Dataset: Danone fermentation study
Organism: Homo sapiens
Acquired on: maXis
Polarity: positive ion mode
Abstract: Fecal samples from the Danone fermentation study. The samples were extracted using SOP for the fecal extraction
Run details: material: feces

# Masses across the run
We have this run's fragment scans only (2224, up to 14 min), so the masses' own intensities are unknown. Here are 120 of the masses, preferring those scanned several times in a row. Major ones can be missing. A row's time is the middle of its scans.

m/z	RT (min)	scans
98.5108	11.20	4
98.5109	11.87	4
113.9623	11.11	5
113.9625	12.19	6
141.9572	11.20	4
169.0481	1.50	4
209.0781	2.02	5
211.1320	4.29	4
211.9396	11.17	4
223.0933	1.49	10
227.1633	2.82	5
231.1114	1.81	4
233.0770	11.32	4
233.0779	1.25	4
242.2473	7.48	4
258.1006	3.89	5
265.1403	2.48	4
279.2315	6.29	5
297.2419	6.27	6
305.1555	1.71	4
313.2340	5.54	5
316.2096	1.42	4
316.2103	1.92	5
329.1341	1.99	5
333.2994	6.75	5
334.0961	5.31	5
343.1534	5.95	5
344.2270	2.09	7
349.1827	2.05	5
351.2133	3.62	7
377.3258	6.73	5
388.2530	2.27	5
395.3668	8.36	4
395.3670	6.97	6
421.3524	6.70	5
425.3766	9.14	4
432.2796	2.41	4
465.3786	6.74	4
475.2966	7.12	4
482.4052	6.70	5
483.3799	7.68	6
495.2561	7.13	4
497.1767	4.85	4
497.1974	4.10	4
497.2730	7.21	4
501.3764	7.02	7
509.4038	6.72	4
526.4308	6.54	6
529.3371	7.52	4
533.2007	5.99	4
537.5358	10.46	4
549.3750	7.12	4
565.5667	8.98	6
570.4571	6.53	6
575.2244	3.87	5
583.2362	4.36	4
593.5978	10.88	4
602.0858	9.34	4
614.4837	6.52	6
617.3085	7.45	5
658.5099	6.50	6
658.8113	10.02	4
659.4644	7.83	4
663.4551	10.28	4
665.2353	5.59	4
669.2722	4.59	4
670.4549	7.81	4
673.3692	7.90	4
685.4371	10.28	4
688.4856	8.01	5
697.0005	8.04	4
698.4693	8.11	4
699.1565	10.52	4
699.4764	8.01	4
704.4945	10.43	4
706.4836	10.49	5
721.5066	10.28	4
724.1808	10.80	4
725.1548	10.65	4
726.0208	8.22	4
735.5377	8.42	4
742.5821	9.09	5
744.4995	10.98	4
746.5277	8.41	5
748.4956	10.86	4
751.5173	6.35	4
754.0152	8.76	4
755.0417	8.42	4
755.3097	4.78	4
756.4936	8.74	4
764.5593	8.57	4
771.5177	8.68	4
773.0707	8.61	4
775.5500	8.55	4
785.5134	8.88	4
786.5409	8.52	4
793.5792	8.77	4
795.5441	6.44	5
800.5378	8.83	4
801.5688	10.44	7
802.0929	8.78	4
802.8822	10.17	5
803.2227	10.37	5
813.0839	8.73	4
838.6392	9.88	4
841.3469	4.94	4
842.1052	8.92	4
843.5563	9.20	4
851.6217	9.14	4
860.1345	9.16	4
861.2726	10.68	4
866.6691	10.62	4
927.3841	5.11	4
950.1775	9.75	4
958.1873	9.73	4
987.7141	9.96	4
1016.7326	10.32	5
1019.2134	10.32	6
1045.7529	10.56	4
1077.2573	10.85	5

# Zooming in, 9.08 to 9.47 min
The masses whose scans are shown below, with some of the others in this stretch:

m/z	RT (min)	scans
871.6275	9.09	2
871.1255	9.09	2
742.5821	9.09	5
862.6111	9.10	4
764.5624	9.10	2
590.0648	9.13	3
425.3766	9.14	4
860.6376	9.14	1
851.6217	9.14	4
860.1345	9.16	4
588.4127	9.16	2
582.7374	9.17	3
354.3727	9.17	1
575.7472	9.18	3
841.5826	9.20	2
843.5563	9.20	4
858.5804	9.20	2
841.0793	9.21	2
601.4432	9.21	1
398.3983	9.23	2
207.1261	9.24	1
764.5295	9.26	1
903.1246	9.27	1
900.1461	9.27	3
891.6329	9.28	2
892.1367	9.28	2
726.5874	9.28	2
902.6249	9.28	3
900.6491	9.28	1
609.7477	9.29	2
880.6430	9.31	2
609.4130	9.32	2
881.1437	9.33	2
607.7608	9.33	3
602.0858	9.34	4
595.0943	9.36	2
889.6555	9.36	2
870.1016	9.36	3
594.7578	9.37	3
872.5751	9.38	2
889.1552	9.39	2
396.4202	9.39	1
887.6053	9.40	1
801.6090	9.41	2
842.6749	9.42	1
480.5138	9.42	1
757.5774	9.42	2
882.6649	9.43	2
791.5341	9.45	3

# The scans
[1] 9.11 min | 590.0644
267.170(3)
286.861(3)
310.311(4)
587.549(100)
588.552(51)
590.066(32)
Likely inorganic or metal-containing ion. This scan alone may not settle the call.

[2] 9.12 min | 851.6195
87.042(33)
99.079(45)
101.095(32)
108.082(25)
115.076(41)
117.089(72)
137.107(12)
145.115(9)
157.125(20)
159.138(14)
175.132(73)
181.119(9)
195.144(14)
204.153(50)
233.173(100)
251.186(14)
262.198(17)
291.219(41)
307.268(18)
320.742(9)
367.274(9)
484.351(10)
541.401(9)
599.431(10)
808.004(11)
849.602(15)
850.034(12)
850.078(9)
Low-mass fragments fit 159.138 C9H19O2+, 137.107 C8H13N2+, 115.076 C6H11O2+. No confident formula. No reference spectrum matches.

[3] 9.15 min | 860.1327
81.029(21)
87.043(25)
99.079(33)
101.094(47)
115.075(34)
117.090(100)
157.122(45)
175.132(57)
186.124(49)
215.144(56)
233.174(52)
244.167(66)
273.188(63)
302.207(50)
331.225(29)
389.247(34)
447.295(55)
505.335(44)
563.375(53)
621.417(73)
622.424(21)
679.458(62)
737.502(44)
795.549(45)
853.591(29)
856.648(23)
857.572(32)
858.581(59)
Low-mass fragments fit 157.122 C9H17O2+, 87.043 C4H7O2+. No confident formula. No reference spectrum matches.

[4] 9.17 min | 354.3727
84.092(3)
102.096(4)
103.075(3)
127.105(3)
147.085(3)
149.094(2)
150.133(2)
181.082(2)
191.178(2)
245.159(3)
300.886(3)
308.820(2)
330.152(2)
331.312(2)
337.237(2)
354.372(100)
Best ion formula, uncertain: C23H48NO+. This scan alone may not settle the call.

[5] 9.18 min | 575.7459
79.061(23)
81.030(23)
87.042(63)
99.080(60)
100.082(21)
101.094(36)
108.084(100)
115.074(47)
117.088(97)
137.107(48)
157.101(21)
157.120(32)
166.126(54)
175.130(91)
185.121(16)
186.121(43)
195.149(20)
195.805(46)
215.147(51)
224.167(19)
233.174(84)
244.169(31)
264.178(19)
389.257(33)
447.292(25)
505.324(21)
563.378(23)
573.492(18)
Low-mass fragments fit 157.101 C12H13+, 137.107 C8H13N2+. No confident formula. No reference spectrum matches.

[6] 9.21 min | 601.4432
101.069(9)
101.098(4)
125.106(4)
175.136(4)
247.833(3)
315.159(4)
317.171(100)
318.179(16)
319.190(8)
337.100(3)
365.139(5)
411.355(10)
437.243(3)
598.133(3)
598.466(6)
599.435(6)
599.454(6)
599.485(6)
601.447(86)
Best ion formula, uncertain: C37H61O6+. This scan alone may not settle the call. Much of the strong signal is not assigned to this ion.

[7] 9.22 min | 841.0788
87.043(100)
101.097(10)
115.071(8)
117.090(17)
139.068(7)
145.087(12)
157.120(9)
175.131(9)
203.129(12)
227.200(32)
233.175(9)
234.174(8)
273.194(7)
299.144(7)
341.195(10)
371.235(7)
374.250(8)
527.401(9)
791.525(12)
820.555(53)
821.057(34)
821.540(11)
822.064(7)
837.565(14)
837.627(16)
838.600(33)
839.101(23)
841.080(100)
Low-mass fragments fit 101.097 C6H13O+, 87.043 C4H7O2+. No confident formula. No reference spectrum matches.

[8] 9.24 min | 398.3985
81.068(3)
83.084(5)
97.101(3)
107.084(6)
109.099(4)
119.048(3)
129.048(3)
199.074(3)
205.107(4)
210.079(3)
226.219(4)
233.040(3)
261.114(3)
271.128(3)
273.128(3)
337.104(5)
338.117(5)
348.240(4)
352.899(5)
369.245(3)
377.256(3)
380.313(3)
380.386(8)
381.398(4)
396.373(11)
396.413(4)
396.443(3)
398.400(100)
Best ion formula, uncertain: C25H52NO2+.

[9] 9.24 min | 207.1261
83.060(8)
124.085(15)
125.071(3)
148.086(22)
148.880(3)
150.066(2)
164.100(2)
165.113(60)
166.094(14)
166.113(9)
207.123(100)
Likely formula C10H14N4O ([M+H]+, ion C10H15N4O+).
Peak assignments:
  83.060 C4H7N2+
  125.071 C6H9N2O+ (loss of C4H6N2)
  148.086 C8H10N3+ (loss of C2H5NO)
  165.113 C8H13N4+ (loss of C2H2O)
  207.123 precursor

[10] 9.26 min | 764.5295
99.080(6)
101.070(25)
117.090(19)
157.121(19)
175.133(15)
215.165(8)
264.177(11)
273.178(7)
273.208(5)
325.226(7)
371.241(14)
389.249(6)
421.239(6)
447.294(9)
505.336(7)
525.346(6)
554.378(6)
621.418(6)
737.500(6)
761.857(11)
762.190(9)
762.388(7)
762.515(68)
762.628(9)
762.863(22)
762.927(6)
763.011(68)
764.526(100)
Low-mass fragments fit 101.070 C4H9N2O+, 99.080 C6H11O+. No confident formula. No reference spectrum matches.

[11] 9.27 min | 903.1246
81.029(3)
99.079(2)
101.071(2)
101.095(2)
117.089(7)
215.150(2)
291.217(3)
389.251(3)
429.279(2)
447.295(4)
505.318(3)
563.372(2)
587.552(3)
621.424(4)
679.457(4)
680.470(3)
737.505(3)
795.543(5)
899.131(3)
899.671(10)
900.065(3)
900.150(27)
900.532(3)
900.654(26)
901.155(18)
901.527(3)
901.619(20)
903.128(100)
Low-mass fragments fit 101.071 C4H9N2O+. No confident formula. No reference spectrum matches.

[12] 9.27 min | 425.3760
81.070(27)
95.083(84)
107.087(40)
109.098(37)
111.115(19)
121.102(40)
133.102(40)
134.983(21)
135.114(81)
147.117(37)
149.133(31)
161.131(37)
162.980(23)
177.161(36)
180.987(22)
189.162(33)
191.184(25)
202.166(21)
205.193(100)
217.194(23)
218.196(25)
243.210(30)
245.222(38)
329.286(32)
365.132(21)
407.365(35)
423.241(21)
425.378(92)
Best ion formula, uncertain: C30H49O+.

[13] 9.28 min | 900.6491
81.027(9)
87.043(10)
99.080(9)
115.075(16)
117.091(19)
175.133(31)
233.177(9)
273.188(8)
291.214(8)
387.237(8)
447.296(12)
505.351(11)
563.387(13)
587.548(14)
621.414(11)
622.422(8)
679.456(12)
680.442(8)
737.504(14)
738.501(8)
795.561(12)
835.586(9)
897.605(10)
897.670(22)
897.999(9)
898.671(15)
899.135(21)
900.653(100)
Low-mass fragments fit 117.091 C6H13O2+, 87.043 C4H7O2+. No confident formula. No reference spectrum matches.

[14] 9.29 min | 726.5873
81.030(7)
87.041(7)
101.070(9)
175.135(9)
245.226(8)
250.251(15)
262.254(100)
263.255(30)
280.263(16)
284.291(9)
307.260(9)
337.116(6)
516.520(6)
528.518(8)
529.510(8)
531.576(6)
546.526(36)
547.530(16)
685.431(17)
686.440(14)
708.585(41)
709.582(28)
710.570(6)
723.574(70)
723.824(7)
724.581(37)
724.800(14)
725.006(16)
A weak lead: HexCer 36:2;O2, C42H79NO8, [M+H]+.

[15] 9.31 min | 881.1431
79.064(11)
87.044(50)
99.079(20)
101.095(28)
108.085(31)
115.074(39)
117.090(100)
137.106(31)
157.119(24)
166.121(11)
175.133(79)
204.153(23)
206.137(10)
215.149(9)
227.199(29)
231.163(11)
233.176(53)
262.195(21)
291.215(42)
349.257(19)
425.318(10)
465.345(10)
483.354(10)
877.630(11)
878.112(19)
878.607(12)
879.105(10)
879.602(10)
Low-mass fragments fit 87.044 C4H7O2+. No confident formula. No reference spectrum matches.

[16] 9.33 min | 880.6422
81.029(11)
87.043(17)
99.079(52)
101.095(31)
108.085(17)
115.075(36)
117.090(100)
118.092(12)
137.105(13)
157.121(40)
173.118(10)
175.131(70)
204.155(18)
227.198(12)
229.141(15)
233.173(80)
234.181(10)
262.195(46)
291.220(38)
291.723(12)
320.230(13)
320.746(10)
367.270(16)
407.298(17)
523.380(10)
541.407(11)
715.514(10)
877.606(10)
Low-mass fragments fit 173.118 C9H17O3+. No confident formula. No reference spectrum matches.

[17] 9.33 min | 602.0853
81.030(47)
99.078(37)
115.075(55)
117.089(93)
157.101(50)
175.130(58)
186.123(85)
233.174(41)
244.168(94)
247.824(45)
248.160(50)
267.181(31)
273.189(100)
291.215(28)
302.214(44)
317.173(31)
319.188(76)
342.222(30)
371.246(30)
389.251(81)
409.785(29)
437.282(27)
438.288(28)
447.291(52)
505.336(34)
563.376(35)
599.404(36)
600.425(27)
Low-mass fragments fit 157.101 C12H13+. No confident formula. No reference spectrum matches.

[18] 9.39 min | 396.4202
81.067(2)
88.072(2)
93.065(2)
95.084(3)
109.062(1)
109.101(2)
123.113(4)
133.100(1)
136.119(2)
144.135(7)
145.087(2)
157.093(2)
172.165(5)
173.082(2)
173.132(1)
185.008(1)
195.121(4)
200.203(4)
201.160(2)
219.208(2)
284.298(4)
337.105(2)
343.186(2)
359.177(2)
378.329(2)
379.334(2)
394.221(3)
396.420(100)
Best ion formula, uncertain: C26H54NO+. This scan alone may not settle the call.

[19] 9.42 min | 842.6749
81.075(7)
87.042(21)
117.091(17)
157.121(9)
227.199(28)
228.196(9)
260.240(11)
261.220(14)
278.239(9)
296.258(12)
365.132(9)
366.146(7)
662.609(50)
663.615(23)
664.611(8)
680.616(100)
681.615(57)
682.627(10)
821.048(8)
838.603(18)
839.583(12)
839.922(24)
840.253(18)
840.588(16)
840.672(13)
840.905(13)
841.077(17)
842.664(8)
Likely formula C48H91NO10 ([M+H]+, ion C48H92NO10+). This scan alone may not settle the call.
Peak assignments:
  117.091 C6H13O2+
  227.199 C14H27O2+
  228.196 C13H26NO2+
  261.220 C18H29O+
  296.258 C18H34NO2+
  662.609 C42H80NO4+
  680.616 C42H82NO5+
  681.615 C46H81O3+
  842.664 precursor

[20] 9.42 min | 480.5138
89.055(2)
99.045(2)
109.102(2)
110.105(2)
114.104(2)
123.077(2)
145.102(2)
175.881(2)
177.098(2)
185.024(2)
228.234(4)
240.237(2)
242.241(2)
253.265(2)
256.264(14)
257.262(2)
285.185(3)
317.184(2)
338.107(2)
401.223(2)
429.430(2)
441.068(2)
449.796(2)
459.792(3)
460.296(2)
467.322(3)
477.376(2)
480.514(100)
Best ion formula, uncertain: C32H66NO+.

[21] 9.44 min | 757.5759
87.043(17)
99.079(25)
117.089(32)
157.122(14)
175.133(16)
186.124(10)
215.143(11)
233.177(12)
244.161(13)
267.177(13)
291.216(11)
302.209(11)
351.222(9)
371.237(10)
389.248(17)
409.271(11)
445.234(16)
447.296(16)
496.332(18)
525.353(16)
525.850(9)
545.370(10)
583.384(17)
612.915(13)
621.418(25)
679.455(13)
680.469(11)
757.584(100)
Low-mass fragments fit 157.122 C9H17O2+. No confident formula. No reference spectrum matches.

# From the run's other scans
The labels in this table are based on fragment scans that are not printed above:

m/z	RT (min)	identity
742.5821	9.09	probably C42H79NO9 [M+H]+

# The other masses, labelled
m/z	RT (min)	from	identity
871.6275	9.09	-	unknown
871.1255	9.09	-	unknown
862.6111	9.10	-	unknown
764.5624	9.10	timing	probably [M+Na]+ of the molecule that gives 742.5821 (C42H79NO9)
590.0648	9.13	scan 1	probably an inorganic or metal-containing ion
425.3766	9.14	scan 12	tentatively C30H49O+
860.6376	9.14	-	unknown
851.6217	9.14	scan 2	unknown
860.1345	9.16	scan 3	unknown
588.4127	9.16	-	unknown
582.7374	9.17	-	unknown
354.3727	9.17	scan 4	tentatively C23H48NO+
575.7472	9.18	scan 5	unknown
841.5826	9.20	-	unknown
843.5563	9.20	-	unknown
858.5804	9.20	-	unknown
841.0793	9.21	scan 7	unknown
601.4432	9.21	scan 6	tentatively C37H61O6+ (the spectrum may be mixed)
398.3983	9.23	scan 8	tentatively C25H52NO2+
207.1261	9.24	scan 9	probably C10H14N4O [M+H]+
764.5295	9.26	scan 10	unknown
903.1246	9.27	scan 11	unknown
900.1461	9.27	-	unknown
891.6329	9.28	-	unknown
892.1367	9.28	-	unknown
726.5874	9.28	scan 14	tentatively HexCer 36:2;O2, C42H79NO8 [M+H]+
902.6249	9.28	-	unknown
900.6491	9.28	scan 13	unknown
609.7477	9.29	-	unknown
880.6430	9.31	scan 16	unknown
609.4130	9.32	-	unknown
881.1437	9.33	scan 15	unknown
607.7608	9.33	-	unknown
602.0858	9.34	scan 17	unknown
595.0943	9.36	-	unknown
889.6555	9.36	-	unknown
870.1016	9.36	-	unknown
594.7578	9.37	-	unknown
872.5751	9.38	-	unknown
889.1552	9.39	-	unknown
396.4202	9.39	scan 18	tentatively C26H54NO+
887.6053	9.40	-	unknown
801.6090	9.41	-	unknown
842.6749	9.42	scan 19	probably C48H91NO10 [M+H]+
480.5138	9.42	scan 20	tentatively C32H66NO+
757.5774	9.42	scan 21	unknown
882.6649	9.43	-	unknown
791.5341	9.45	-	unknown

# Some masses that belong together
- At 9.09 min, 2 masses probably come from one molecule, C42H79NO9: 742.5821 [M+H]+ and 764.5624 [M+Na]+.